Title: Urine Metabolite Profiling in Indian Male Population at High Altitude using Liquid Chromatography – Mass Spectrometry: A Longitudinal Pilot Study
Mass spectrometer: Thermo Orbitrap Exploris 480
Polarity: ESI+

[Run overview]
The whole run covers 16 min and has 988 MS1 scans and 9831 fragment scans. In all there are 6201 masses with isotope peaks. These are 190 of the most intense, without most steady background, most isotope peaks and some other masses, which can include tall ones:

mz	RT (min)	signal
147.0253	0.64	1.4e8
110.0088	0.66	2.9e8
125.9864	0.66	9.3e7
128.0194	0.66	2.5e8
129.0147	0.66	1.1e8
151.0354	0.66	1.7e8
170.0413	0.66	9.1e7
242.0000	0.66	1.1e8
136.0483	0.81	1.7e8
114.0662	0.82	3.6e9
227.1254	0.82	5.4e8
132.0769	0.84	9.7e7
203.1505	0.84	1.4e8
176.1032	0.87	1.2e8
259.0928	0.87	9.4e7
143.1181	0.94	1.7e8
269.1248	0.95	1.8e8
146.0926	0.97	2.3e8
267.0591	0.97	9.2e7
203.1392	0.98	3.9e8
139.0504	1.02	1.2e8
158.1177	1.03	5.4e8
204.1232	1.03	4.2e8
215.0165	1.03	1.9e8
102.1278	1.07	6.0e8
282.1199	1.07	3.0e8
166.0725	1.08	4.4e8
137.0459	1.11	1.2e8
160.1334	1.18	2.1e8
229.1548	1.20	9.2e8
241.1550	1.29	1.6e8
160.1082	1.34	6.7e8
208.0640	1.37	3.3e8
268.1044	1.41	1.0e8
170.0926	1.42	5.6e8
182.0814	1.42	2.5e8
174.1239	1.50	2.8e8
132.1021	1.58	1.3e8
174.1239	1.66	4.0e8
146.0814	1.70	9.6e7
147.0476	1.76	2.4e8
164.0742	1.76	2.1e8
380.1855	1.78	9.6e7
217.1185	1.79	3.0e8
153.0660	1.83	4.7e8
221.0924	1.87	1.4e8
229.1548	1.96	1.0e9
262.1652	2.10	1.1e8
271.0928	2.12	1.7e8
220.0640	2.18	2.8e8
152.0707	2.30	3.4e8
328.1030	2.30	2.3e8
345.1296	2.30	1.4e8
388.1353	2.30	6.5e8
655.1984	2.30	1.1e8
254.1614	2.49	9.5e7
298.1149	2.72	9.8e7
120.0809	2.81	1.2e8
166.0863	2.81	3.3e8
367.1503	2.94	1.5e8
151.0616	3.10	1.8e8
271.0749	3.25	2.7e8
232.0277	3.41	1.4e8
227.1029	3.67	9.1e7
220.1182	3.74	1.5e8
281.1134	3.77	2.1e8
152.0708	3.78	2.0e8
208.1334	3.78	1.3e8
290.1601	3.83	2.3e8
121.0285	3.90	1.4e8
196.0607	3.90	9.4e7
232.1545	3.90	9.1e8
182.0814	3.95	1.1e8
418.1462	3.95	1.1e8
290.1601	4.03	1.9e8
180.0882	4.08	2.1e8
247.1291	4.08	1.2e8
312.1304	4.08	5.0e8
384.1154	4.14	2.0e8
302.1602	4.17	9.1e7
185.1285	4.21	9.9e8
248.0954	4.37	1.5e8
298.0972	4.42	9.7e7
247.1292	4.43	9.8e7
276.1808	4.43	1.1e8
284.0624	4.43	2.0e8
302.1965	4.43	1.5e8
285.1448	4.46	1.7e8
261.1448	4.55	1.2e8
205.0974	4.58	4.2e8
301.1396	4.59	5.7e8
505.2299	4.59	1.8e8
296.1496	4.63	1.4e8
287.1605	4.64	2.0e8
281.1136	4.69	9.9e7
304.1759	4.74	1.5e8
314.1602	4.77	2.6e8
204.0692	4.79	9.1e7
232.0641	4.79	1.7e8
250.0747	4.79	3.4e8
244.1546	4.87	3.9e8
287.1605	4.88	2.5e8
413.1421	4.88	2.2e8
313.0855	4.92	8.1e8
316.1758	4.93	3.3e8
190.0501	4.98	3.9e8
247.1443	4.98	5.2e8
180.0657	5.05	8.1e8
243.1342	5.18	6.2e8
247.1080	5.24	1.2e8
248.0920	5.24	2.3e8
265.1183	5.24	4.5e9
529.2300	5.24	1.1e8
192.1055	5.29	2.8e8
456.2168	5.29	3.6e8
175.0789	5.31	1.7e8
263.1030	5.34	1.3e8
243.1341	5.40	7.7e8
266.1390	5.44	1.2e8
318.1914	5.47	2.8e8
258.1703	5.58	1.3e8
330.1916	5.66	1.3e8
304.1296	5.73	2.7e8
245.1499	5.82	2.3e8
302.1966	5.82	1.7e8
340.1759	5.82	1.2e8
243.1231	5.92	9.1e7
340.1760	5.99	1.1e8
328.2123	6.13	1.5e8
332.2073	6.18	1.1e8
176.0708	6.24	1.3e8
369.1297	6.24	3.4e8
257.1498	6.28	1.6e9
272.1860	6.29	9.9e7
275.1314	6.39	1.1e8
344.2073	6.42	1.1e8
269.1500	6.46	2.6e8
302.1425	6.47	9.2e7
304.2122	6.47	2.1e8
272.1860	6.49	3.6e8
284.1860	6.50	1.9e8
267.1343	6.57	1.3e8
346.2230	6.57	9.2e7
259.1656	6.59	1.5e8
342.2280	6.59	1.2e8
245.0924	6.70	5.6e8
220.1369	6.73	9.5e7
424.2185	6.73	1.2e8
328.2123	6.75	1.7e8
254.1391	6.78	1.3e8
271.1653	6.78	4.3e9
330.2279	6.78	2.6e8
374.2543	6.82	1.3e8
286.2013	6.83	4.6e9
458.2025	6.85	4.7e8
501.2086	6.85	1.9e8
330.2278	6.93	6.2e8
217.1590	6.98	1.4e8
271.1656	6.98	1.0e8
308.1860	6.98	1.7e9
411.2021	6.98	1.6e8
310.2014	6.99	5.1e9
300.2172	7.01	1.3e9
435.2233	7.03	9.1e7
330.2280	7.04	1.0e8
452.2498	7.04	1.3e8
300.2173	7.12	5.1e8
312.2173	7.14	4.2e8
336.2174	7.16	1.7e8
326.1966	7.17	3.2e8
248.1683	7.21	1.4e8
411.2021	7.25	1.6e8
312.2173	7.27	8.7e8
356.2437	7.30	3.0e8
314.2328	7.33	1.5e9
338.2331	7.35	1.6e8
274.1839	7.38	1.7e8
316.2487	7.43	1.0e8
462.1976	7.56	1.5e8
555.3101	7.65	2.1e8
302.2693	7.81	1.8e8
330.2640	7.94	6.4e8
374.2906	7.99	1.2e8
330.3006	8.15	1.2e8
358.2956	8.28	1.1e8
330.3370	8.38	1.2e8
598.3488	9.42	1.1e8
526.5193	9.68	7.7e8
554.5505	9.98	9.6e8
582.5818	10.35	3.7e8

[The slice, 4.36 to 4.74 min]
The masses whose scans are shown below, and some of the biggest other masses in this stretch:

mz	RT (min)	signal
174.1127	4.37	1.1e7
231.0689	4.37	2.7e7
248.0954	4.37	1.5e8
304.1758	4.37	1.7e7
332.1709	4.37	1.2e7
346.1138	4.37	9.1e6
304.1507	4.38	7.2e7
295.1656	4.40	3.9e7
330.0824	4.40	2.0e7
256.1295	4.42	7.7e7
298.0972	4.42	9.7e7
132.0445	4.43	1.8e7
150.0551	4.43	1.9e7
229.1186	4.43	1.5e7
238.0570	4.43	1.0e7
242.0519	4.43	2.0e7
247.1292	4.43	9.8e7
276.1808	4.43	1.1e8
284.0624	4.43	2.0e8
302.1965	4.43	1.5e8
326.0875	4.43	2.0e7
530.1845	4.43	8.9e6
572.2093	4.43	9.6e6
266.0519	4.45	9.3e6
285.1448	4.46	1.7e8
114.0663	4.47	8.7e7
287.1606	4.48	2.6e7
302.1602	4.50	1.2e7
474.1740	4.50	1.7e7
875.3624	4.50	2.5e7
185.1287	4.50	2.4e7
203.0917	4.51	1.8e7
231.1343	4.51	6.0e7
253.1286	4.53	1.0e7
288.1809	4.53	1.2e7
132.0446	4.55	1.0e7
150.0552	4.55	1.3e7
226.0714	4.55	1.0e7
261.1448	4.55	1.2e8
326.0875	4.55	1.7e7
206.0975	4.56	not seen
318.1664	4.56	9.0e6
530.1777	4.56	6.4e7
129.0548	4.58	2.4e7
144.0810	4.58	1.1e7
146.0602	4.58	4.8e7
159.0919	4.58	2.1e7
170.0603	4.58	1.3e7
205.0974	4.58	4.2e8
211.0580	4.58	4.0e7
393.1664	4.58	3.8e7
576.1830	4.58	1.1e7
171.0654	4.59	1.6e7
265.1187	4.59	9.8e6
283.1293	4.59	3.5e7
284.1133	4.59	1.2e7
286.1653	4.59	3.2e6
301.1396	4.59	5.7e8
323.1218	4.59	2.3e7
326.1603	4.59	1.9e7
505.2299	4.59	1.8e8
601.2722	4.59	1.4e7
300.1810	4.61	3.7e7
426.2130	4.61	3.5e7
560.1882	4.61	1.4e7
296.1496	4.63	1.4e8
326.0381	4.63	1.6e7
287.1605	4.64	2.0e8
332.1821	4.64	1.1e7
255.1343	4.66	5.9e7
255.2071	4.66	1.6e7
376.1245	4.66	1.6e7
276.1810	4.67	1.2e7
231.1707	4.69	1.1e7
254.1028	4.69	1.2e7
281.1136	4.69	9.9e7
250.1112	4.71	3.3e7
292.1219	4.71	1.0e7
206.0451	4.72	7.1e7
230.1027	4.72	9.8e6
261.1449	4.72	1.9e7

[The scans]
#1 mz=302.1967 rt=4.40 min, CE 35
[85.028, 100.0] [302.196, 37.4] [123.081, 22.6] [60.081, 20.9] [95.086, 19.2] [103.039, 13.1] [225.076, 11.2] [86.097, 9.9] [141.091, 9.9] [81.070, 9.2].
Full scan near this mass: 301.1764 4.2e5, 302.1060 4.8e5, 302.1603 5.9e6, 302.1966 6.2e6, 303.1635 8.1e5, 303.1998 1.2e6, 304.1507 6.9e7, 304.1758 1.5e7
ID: C15H28NO5+; most likely C15H27NO5 as [M+H]+. No structure assigned. (p = 0.84) Likely class: Fatty Acyls. The spectrum may be mixed.
Peaks: 60.081: C3H10N+ | 81.070: C6H9+ | 85.028: C4H5O2+ | 86.097: C5H12N+ | 95.086: C7H11+ | 103.039: C4H7O3+ | 123.081: C8H11O+ | 141.091: C8H13O2+ | 302.196: C15H28NO5+ precursor

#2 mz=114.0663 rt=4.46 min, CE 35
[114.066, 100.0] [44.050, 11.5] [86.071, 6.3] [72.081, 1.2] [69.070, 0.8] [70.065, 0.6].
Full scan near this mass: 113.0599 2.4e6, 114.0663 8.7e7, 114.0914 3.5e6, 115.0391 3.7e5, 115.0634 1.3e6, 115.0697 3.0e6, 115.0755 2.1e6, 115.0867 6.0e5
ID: C4H8N3O+; most likely C4H7N3O as [M+H]+. No structure assigned. (p = 0.88).
Peaks: 44.050: C2H6N+ loss of C2H2N2O | 86.071: C3H8N3+ loss of CO | 114.066: C4H8N3O+ precursor
Possible structures for C4H7N3O [M+H]+ (probability): Creatinine, Cn1cc(O)nc1N 0.13 | something else 0.87

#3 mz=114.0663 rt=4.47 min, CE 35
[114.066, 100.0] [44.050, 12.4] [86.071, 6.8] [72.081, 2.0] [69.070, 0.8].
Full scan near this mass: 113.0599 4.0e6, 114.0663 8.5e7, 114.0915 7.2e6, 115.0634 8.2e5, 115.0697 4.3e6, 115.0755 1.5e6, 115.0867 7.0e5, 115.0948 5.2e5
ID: C4H8N3O+; most likely C4H7N3O as [M+H]+. No structure assigned. (p = 0.89).
Peaks: 44.050: C2H6N+ loss of C2H2N2O | 86.071: C3H8N3+ loss of CO | 114.066: C4H8N3O+ precursor
Possible structures for C4H7N3O [M+H]+ (probability): Creatinine, Cn1cc(O)nc1N 0.12 | something else 0.88

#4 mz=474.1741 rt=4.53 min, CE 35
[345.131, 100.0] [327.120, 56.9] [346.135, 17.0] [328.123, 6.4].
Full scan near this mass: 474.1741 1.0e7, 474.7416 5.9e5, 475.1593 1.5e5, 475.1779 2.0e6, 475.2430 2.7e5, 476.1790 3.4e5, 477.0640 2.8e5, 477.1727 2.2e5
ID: [M+H]+ of C20H23N7O7, probably Folinic acid, Nc1nc(=O)c2c([nH]1)NCC(CNc1ccc(C(=O)NC(CCC(=O)O)C(=O)O)cc1)N2C=O. (p = 0.73). Likely class: Carboxylic acids and derivatives.
Peaks: 327.120: C15H15N6O3+ | 345.131: C15H17N6O4+
Possible structures for C20H23N7O7 [M+H]+ (probability): Folinic acid, Nc1nc(=O)c2c([nH]1)NCC(CNc1ccc(C(=O)NC(CCC(=O)O)C(=O)O)cc1)N2C=O 0.73 | CN1C(=O)c2nc(N)nc(=O)n2CC1CNc1ccc(C(=O)NC(CCC(=O)O)C(=O)O)cc1 0.05 | 10-Formyltetrahydrofolate, Nc1nc2c(c(=O)[nH]1)NC(CN(C=O)c1ccc(C(=O)NC(CCC(=O)O)C(=O)O)cc1)CN2 0.03 | something else 0.19

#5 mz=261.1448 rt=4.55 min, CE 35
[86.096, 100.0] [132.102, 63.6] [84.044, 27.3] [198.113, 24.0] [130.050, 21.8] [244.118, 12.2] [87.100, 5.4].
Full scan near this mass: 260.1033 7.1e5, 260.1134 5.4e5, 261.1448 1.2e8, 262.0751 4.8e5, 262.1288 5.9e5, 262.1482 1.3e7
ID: gamma-Glutamylleucine, C11H20N2O5, [M+H]+, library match (level 2). SMILES CC(C)CC(N=C(O)CCC(N)C(=O)O)C(=O)O Isomers are not excluded.
Peaks: 84.044: C4H6NO+ | 86.096: C5H12N+ | 130.050: C5H8NO3+ | 132.102: C6H14NO2+ | 198.113: C10H16NO3+ loss of CH5NO2 | 244.118: C11H18NO5+ loss of NH3

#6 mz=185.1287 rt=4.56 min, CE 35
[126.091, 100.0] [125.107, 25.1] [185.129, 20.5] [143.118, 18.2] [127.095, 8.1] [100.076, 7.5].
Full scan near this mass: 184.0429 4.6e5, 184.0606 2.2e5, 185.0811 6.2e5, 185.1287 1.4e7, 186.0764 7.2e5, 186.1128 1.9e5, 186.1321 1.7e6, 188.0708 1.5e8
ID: The ion is C9H17N2O2+. (p = 1.00).
Peaks: 100.076: C5H10NO+ loss of C4H7NO | 125.107: C7H13N2+ loss of C2H4O2 | 126.091: C7H12NO+ loss of C2H5NO | 143.118: C7H15N2O+ loss of C2H2O | 185.129: C9H17N2O2+ precursor

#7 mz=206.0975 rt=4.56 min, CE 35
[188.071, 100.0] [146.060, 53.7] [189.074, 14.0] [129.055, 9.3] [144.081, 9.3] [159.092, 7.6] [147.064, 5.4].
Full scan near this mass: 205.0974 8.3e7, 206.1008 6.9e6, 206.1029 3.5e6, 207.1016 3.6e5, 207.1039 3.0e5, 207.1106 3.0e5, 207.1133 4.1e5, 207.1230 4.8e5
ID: Not annotated. The spectrum may be mixed.

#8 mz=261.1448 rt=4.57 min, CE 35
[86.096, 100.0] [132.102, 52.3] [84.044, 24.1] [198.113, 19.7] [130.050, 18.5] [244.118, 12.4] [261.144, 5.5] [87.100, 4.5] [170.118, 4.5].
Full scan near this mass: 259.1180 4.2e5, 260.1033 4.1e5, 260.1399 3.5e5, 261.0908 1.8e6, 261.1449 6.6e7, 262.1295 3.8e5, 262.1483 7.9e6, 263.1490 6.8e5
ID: [M+H]+ of gamma-Glutamylleucine (C11H20N2O5); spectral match. CC(C)CC(N=C(O)CCC(N)C(=O)O)C(=O)O No standard was run, so an isomer is possible. (Carboxylic acids and derivatives).
Peaks: 84.044: C4H6NO+ | 86.096: C5H12N+ | 130.050: C5H8NO3+ | 132.102: C6H14NO2+ | 170.118: C9H16NO2+ loss of C2H5NO3 | 198.113: C10H16NO3+ loss of CH5NO2 | 244.118: C11H18NO5+ loss of NH3 | 261.144: C11H21N2O5+ precursor

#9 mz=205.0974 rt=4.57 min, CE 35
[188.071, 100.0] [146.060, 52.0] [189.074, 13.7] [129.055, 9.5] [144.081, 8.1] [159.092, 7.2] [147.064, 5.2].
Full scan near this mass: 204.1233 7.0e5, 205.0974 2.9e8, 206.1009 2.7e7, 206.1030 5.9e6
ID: Tryptophan, C11H12N2O2, [M+H]+, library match (level 2). SMILES c1cccc2[nH]cc(CC(N)C(=O)O)c12 The isomer O=C(O)CNCc1c[nH]c2ccccc12 fits about as well.
Peaks: 144.081: C10H10N+ loss of CH3NO2 | 146.060: C9H8NO+ loss of C2H5NO | 159.092: C10H11N2+ loss of CH2O2 | 188.071: C11H10NO2+ loss of NH3

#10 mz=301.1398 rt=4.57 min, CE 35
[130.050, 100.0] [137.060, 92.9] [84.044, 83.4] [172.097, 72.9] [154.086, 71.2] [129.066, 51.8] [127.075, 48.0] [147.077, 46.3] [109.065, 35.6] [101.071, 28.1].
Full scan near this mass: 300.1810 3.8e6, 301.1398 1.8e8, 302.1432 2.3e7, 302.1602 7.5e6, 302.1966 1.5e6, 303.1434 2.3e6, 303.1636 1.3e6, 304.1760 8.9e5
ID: C13H21N2O6+; most likely C13H20N2O6 as [M+H]+. No structure assigned. (p = 0.93).
Peaks: 84.044: C4H6NO+ | 101.071: C4H9N2O+ | 109.065: C7H9O+ | 127.075: C7H11O2+ | 129.066: C5H9N2O2+ | 130.050: C5H8NO3+ | 137.060: C8H9O2+ | 147.077: C5H11N2O3+ | 154.086: C8H12NO2+ | 172.097: C8H14NO3+

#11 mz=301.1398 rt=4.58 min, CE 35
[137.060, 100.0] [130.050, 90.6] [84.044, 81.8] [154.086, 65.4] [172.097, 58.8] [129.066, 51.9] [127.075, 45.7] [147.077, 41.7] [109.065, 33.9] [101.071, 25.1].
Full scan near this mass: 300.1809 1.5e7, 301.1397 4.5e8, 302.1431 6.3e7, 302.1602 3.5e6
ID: C13H21N2O6+; most likely C13H20N2O6 as [M+H]+. No structure assigned. (p = 0.93). Likely class: Carboxylic acids and derivatives.
Peaks: 84.044: C4H6NO+ | 101.071: C4H9N2O+ | 109.065: C7H9O+ | 127.075: C7H11O2+ | 129.066: C5H9N2O2+ | 130.050: C5H8NO3+ | 137.060: C8H9O2+ | 147.077: C5H11N2O3+ | 154.086: C8H12NO2+ | 172.097: C8H14NO3+

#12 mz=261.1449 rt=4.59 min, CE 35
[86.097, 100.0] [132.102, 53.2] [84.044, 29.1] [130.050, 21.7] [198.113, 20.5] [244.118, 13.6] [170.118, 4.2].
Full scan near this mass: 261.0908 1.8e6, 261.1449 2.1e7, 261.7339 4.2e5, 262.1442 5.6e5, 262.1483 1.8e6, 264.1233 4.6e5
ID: [M+H]+ of gamma-Glutamylleucine (C11H20N2O5); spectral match. C(=O)(O)C(CC(C)C)N=C(O)CCC(N)C(=O)O Stereochemistry is not determined. Belongs to Carboxylic acids and derivatives.
Peaks: 84.044: C4H6NO+ | 86.097: C5H12N+ | 130.050: C5H8NO3+ | 132.102: C6H14NO2+ | 170.118: C9H16NO2+ loss of C2H5NO3 | 198.113: C10H16NO3+ loss of CH5NO2 | 244.118: C11H18NO5+ loss of NH3

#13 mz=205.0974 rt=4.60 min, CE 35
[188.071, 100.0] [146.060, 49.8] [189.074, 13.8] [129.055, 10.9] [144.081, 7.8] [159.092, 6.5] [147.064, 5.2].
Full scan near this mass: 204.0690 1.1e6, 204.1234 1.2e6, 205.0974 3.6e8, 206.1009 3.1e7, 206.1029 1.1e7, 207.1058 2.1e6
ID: [M+H]+, C11H12N2O2, NC(Cc1c[nH]c2ccccc12)C(=O)O, Tryptophan [level 2] Ambiguous: O=C(O)CNCc1c[nH]c2ccccc12 fits too. Belongs to Organoheterocyclic compounds / Indoles and derivatives.
Peaks: 144.081: C10H10N+ loss of CH3NO2 | 146.060: C9H8NO+ loss of C2H5NO | 159.092: C10H11N2+ loss of CH2O2 | 188.071: C11H10NO2+ loss of NH3

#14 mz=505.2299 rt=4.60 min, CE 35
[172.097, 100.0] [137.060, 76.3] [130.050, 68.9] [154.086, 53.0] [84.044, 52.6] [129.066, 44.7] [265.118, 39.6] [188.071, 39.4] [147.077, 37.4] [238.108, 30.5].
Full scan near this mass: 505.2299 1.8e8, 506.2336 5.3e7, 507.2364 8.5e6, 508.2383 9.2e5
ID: C24H33N4O8+; most likely C24H32N4O8 as [M+H]+. No structure assigned. (p = 0.95).
Peaks: 84.044: C4H6NO+ | 129.066: C5H9N2O2+ | 130.050: C5H8NO3+ | 137.060: C8H9O2+ | 147.077: C5H11N2O3+ | 154.086: C8H12NO2+ | 172.097: C8H14NO3+ | 188.071: C11H10NO2+ | 238.108: C12H16NO4+ | 265.118: C13H17N2O4+

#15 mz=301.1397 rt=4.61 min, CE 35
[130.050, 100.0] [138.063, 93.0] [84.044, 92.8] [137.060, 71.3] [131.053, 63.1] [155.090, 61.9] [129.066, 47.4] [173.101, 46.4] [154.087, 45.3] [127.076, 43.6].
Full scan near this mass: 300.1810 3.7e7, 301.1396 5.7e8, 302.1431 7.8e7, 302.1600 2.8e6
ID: C13H21N2O6+; most likely C13H20N2O6 as [M+H]+. No structure assigned. (p = 0.93).
Peaks: 84.044: C4H6NO+ | 127.076: C7H11O2+ | 129.066: C5H9N2O2+ | 130.050: C5H8NO3+ | 137.060: C8H9O2+ | 154.087: C8H12NO2+

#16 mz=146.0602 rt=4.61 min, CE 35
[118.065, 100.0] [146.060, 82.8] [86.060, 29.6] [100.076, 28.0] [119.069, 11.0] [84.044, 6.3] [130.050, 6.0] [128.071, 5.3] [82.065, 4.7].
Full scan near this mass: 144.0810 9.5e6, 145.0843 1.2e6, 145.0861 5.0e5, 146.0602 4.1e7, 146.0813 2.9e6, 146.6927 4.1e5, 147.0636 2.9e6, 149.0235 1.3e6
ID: Comes out with scan 9, whose fragments include this mass, so it may be a piece formed before the scan. Without that clue: The ion is C9H8NO+. May be an in-source fragment. (p = 0.99).
Peaks: 118.065: C8H8N+ loss of CO | 146.060: C9H8NO+ precursor

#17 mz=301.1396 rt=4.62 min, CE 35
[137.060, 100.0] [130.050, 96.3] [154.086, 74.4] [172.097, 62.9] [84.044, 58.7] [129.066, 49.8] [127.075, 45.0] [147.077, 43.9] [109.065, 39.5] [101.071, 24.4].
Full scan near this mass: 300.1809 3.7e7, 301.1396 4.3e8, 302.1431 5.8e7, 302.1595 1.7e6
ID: C13H21N2O6+; most likely C13H20N2O6 as [M+H]+. No structure assigned. (p = 0.93).
Peaks: 84.044: C4H6NO+ | 101.071: C4H9N2O+ | 109.065: C7H9O+ | 127.075: C7H11O2+ | 129.066: C5H9N2O2+ | 130.050: C5H8NO3+ | 137.060: C8H9O2+ | 147.077: C5H11N2O3+ | 154.086: C8H12NO2+ | 172.097: C8H14NO3+

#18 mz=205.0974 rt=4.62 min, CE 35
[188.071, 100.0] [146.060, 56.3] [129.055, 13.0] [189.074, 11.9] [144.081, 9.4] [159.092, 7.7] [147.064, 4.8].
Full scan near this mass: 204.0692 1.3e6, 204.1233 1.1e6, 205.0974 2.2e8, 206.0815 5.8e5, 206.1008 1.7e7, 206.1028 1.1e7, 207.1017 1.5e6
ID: [M+H]+ of Tryptophan (C11H12N2O2); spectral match. C(c1c[nH]c2ccccc12)C(N)C(=O)O The isomer O=C(O)CNCc1c[nH]c2ccccc12 fits about as well.
Peaks: 144.081: C10H10N+ loss of CH3NO2 | 146.060: C9H8NO+ loss of C2H5NO | 159.092: C10H11N2+ loss of CH2O2 | 188.071: C11H10NO2+ loss of NH3

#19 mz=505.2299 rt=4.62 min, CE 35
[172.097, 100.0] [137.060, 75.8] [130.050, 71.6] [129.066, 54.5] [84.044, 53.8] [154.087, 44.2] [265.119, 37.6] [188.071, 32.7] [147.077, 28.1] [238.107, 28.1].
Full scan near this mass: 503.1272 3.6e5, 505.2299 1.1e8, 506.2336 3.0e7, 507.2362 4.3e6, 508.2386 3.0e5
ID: C24H33N4O8+; most likely C24H32N4O8 as [M+H]+. No structure assigned. (p = 0.94). Likely class: Carboxylic acids and derivatives.
Peaks: 84.044: C4H6NO+ | 129.066: C5H9N2O2+ | 130.050: C5H8NO3+ | 137.060: C8H9O2+ | 147.077: C5H11N2O3+ | 154.087: C8H12NO2+ | 172.097: C8H14NO3+ | 188.071: C11H10NO2+ | 238.107: C12H16NO4+ | 265.119: C13H17N2O4+

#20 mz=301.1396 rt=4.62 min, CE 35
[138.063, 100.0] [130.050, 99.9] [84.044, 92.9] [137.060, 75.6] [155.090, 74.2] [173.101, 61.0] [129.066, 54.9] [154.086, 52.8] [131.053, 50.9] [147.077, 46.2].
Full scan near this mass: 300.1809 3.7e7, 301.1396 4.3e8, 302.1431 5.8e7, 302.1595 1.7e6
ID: C13H21N2O6+; most likely C13H20N2O6 as [M+H]+. No structure assigned. (p = 0.93). Likely class: Carboxylic acids and derivatives.
Peaks: 84.044: C4H6NO+ | 129.066: C5H9N2O2+ | 130.050: C5H8NO3+ | 137.060: C8H9O2+ | 147.077: C5H11N2O3+ | 154.086: C8H12NO2+

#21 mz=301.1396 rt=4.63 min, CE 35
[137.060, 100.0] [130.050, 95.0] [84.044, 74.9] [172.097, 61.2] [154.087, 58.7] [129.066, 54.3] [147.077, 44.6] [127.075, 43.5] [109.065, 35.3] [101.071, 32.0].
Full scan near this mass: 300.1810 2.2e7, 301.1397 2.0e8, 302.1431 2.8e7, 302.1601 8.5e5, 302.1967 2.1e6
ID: C13H21N2O6+; most likely C13H20N2O6 as [M+H]+. No structure assigned. (p = 0.93). Likely class: Carboxylic acids and derivatives.
Peaks: 84.044: C4H6NO+ | 101.071: C4H9N2O+ | 109.065: C7H9O+ | 127.075: C7H11O2+ | 129.066: C5H9N2O2+ | 130.050: C5H8NO3+ | 137.060: C8H9O2+ | 147.077: C5H11N2O3+ | 154.087: C8H12NO2+ | 172.097: C8H14NO3+

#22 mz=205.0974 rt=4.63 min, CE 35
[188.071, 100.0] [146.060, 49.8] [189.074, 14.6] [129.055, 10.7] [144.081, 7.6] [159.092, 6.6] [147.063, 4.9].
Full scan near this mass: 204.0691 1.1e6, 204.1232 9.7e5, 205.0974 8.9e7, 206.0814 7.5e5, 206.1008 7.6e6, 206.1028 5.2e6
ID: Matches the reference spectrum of Tryptophan. Formula C11H12N2O2, ion [M+H]+, structure NC(Cc1c[nH]c2ccccc12)C(=O)O. The spectrum does not separate it from O=C(O)CNCc1c[nH]c2ccccc12.
Peaks: 144.081: C10H10N+ loss of CH3NO2 | 146.060: C9H8NO+ loss of C2H5NO | 159.092: C10H11N2+ loss of CH2O2 | 188.071: C11H10NO2+ loss of NH3

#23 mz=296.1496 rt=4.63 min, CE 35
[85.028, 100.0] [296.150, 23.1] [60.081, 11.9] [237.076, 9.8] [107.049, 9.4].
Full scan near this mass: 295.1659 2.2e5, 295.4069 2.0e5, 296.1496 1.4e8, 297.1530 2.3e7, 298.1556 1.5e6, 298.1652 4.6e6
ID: The ion is C15H22NO5+. (p = 1.00). Likely class: Fatty Acyls.
Peaks: 60.081: C3H10N+ | 85.028: C4H5O2+ | 107.049: C7H7O+ | 237.076: C12H13O5+ loss of C3H9N | 296.150: C15H22NO5+ precursor

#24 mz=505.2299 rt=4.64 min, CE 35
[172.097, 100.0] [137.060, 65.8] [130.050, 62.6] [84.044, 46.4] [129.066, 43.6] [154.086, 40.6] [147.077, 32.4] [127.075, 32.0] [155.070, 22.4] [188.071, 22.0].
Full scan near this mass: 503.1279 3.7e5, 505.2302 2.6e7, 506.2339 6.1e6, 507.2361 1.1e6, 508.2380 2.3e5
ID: C24H33N4O8+; most likely C24H32N4O8 as [M+H]+. No structure assigned. (p = 0.92). Likely class: Carboxylic acids and derivatives.
Peaks: 84.044: C4H6NO+ | 127.075: C7H11O2+ | 129.066: C5H9N2O2+ | 130.050: C5H8NO3+ | 137.060: C8H9O2+ | 147.077: C5H11N2O3+ | 154.086: C8H12NO2+ | 155.070: C8H11O3+ | 172.097: C8H14NO3+ | 188.071: C11H10NO2+

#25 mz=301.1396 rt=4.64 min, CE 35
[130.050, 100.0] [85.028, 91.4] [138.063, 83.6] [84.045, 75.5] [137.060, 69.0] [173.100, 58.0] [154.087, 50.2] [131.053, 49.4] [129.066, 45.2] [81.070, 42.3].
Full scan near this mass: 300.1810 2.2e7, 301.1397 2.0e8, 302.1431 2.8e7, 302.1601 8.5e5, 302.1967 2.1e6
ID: C13H21N2O6+; most likely C13H20N2O6 as [M+H]+. No structure assigned. (p = 0.93). Likely class: Carboxylic acids and derivatives.
Peaks: 81.070: C6H9+ | 84.045: C4H6NO+ | 85.028: C4H5O2+ | 129.066: C5H9N2O2+ | 130.050: C5H8NO3+ | 137.060: C8H9O2+ | 154.087: C8H12NO2+

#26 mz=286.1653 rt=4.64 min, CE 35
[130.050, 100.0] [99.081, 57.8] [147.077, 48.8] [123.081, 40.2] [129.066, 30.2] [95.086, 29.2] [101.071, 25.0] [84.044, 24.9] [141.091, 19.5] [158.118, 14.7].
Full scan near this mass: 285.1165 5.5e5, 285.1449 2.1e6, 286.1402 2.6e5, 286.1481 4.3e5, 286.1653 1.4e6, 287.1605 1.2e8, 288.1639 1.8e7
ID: Low-mass fragments fit 158.118 C8H16NO2+, 141.091 C8H13O2+, 130.050 C5H8NO3+, 123.081 C8H11O+, 101.071 C4H9N2O+, 99.081 C6H11O+, 95.086 C7H11+, 84.044 C4H6NO+. Often a marker: 84.044 (glutamate or glutamine fragment); isomers are possible.

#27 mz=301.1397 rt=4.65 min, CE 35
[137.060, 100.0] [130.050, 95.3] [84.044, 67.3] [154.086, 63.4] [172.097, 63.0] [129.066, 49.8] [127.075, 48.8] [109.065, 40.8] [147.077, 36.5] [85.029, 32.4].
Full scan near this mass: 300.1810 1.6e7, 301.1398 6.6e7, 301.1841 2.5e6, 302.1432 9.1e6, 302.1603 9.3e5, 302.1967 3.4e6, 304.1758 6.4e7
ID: C13H21N2O6+; most likely C13H20N2O6 as [M+H]+. No structure assigned. (p = 0.94). Likely class: Carboxylic acids and derivatives.
Peaks: 84.044: C4H6NO+ | 85.029: C4H5O2+ | 109.065: C7H9O+ | 127.075: C7H11O2+ | 129.066: C5H9N2O2+ | 130.050: C5H8NO3+ | 137.060: C8H9O2+ | 147.077: C5H11N2O3+ | 154.086: C8H12NO2+ | 172.097: C8H14NO3+

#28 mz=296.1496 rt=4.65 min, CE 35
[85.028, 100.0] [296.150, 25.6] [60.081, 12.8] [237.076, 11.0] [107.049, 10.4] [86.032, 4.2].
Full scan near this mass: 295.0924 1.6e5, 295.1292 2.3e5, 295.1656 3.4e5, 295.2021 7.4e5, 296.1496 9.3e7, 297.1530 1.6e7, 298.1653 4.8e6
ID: The ion is C15H22NO5+. (p = 1.00). Likely class: Fatty Acyls.
Peaks: 60.081: C3H10N+ | 85.028: C4H5O2+ | 107.049: C7H7O+ | 237.076: C12H13O5+ loss of C3H9N | 296.150: C15H22NO5+ precursor

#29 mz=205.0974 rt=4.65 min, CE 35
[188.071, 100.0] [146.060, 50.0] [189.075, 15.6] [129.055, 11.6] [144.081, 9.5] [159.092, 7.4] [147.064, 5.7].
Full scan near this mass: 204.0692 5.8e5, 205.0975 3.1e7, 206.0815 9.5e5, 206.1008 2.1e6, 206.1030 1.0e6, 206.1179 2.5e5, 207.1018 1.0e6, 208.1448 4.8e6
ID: C11H12N2O2, seen as [M+H]+. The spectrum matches Tryptophan, NC(Cc1c[nH]c2ccccc12)C(=O)O (MSI level 2). Ambiguous: O=C(O)CNCc1c[nH]c2ccccc12 fits too. Compound class: Indoles and derivatives.
Peaks: 144.081: C10H10N+ loss of CH3NO2 | 146.060: C9H8NO+ loss of C2H5NO | 159.092: C10H11N2+ loss of CH2O2 | 188.071: C11H10NO2+ loss of NH3

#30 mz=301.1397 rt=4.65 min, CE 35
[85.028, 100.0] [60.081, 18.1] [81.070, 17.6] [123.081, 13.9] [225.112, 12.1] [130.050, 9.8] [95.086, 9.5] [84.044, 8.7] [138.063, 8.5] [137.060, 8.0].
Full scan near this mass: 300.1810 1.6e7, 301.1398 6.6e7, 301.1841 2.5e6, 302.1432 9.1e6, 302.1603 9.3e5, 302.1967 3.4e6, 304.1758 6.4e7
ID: Ion formula probably C13H21N2O6+. (p = 0.81).
Peaks: 60.081: C3H10N+ | 81.070: C6H9+ | 84.044: C4H6NO+ | 85.028: C4H5O2+ | 95.086: C7H11+ | 123.081: C8H11O+ | 130.050: C5H8NO3+ | 137.060: C8H9O2+ | 225.112: C12H17O4+ loss of CH4N2O2

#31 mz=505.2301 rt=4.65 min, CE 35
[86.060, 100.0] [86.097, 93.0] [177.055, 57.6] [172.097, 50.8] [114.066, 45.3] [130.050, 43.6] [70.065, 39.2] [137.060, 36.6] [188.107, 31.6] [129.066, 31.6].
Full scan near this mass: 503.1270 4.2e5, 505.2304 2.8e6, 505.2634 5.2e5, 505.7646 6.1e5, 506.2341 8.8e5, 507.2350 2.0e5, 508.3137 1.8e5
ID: C24H33N4O8+; most likely C24H32N4O8 as [M+H]+. No structure assigned. A better scan would help confirm this. (p = 0.90).
Peaks: 70.065: C4H8N+ | 86.060: C4H8NO+ | 86.097: C5H12N+ | 114.066: C4H8N3O+ | 129.066: C5H9N2O2+ | 130.050: C5H8NO3+ | 137.060: C8H9O2+ | 172.097: C8H14NO3+ | 177.055: C10H9O3+ | 188.107: C12H14NO+

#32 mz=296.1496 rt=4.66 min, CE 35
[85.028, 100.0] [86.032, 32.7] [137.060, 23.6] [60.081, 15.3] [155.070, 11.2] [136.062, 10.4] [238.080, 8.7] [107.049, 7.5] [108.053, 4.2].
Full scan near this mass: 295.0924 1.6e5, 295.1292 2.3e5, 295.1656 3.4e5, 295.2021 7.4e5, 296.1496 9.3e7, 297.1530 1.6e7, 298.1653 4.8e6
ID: The ion is C15H22NO5+. (p = 0.94).
Peaks: 60.081: C3H10N+ | 85.028: C4H5O2+ | 107.049: C7H7O+ | 137.060: C8H9O2+ | 155.070: C8H11O3+
Possible structures for C15H21NO5 [M]+ (probability): 4-hydroxyphenylacetoylcarnitine, C[N+](C)(C)CC(CC(=O)[O-])OC(=O)Cc1ccc(O)cc1 0.10 | something else 0.90

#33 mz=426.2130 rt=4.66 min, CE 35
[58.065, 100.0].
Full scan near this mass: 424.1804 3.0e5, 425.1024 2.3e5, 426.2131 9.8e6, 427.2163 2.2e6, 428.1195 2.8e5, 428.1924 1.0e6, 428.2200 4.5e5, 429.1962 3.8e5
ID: The ion is C21H32NO8+. (p = 0.97). Likely class: Organooxygen compounds.
Peaks: 58.065: C3H8N+

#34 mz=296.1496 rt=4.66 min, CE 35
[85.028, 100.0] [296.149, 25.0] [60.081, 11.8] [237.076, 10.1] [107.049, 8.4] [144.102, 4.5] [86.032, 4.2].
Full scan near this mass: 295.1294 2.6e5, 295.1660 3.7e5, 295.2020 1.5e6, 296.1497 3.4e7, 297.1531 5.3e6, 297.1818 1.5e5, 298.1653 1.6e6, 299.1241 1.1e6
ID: The ion is C15H22NO5+. (p = 1.00). Likely class: Fatty Acyls.
Peaks: 60.081: C3H10N+ | 85.028: C4H5O2+ | 107.049: C7H7O+ | 144.102: C7H14NO2+ | 237.076: C12H13O5+ loss of C3H9N | 296.149: C15H22NO5+ precursor

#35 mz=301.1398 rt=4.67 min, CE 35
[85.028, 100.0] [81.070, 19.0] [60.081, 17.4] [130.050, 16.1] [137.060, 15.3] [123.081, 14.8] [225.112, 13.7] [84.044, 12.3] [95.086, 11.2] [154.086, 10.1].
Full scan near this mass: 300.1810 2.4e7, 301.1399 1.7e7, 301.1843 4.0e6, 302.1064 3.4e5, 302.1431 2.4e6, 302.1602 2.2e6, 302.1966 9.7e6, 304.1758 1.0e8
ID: Ion formula probably C13H21N2O6+. (p = 0.81).
Peaks: 60.081: C3H10N+ | 81.070: C6H9+ | 84.044: C4H6NO+ | 85.028: C4H5O2+ | 95.086: C7H11+ | 123.081: C8H11O+ | 130.050: C5H8NO3+ | 137.060: C8H9O2+ | 154.086: C8H12NO2+ | 225.112: C12H17O4+ loss of CH4N2O2

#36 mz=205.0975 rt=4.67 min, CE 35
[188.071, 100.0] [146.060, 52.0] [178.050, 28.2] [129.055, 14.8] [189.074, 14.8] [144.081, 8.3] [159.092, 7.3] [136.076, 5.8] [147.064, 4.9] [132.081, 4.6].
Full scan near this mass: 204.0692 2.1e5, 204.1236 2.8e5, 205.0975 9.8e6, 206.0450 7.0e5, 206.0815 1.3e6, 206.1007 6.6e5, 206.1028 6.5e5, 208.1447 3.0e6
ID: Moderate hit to Tryptophan, NC(Cc1c[nH]c2ccccc12)C(=O)O; C11H12N2O2 as [M+H]+. The formula is firmer than the structure. Ambiguous: O=C(O)CNCc1c[nH]c2ccccc12 fits too. Belongs to Indoles and derivatives.
Peaks: 132.081: C9H10N+ loss of C2H3NO2 | 144.081: C10H10N+ loss of CH3NO2 | 146.060: C9H8NO+ loss of C2H5NO | 159.092: C10H11N2+ loss of CH2O2 | 188.071: C11H10NO2+ loss of NH3

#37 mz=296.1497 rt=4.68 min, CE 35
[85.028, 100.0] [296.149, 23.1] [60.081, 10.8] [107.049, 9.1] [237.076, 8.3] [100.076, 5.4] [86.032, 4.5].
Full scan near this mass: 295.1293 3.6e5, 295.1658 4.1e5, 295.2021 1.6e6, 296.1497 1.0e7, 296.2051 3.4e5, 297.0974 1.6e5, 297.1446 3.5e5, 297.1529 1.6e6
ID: The ion is C15H22NO5+. (p = 0.95).
Peaks: 60.081: C3H10N+ | 85.028: C4H5O2+ | 100.076: C5H10NO+ | 107.049: C7H7O+ | 237.076: C12H13O5+ loss of C3H9N | 296.149: C15H22NO5+ precursor

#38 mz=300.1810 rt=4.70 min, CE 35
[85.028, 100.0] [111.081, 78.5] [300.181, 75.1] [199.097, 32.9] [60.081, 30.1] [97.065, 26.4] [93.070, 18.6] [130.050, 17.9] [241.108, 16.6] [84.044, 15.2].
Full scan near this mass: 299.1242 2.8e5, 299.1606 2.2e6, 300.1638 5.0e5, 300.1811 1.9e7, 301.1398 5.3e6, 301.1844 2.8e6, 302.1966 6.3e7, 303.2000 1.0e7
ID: Lipid: CAR 8:2;O (C15H25NO5, [M+H]+).
Peaks: 60.081: C3H10N+ | 84.044: C4H6NO+ | 85.028: C4H5O2+ | 93.070: C7H9+ | 97.065: C6H9O+ | 111.081: C7H11O+ | 130.050: C5H8NO3+ | 199.097: C10H15O4+ | 241.108: C12H17O5+ loss of C3H9N | 300.181: C15H26NO5+ precursor

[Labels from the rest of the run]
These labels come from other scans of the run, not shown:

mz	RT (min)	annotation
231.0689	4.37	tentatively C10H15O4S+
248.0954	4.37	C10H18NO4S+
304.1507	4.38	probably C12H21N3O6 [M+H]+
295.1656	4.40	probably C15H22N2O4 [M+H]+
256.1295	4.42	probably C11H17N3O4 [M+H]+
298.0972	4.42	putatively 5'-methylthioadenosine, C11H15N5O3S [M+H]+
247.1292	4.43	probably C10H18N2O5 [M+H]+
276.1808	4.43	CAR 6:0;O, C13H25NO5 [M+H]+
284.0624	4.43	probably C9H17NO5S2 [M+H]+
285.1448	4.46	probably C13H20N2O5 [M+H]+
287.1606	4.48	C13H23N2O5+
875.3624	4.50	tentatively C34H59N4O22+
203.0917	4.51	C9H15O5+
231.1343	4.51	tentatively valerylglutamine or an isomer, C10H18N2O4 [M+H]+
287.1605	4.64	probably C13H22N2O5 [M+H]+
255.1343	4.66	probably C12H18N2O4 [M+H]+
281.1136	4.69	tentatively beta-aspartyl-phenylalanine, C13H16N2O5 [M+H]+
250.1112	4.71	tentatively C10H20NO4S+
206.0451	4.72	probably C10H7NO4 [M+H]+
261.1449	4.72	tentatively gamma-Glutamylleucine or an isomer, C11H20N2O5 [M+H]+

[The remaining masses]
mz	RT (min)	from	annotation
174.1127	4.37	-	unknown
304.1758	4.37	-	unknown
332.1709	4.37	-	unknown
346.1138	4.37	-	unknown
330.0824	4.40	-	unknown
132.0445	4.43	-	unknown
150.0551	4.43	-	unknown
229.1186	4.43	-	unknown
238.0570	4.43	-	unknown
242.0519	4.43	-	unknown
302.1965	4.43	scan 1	probably C15H27NO5 [M+H]+ (the spectrum may be mixed)
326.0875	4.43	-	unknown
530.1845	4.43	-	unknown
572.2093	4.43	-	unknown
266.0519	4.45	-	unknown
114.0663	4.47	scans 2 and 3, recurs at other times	probably C4H7N3O [M+H]+ (perhaps background, or a peak's tail)
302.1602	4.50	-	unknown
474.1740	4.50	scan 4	likely Folinic acid, C20H23N7O7 [M+H]+
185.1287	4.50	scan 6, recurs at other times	C9H17N2O2+ (perhaps background, or a peak's tail)
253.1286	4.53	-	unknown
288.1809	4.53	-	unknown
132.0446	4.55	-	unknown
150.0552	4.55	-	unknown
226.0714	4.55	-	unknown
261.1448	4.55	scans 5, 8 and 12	putatively gamma-Glutamylleucine or an isomer, C11H20N2O5 [M+H]+
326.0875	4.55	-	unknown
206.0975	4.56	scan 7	unknown
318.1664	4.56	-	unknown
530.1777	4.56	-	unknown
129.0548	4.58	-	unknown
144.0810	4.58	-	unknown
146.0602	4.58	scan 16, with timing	C9H8NO+, probably an in-source fragment of the molecule that gives 205.0974 (putatively Tryptophan or an isomer)
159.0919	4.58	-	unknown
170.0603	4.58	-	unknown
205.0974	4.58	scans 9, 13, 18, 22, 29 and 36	putatively Tryptophan or an isomer, C11H12N2O2 [M+H]+
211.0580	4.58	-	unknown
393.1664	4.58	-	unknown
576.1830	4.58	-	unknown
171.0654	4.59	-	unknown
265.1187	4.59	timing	probably [M+H-2H2O]+ of the molecule that gives 301.1396 (C13H20N2O6)
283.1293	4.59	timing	probably [M+H-H2O]+ of the molecule that gives 301.1396 (C13H20N2O6)
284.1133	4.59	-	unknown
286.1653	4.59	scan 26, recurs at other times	unknown (perhaps background, or a peak's tail)
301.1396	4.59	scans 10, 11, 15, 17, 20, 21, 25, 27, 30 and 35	probably C13H20N2O6 [M+H]+
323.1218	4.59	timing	probably [M+Na]+ of the molecule that gives 301.1396 (C13H20N2O6)
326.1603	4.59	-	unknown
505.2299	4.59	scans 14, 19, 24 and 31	probably C24H32N4O8 [M+H]+
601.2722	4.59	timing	probably [2M+H]+ of the molecule that gives 301.1396 (C13H20N2O6)
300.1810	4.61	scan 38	CAR 8:2;O, C15H25NO5 [M+H]+
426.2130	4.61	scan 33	C21H32NO8+
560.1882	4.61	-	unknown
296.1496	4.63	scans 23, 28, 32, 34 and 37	C15H22NO5+
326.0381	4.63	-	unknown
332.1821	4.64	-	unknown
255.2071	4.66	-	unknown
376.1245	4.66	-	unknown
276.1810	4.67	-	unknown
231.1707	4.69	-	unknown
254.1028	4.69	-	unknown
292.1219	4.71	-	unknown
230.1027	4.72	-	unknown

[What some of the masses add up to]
- At 4.58 min, 2 masses probably come from one molecule, putatively Tryptophan or an isomer (C11H12N2O2): 205.0974 [M+H]+ and 146.0602 fragment.
- At 4.59 min, 5 masses probably come from one molecule, C13H20N2O6: 301.1396 [M+H]+, 323.1218 [M+Na]+, 283.1293 [M+H-H2O]+, 265.1187 [M+H-2H2O]+ and 601.2722 [2M+H]+.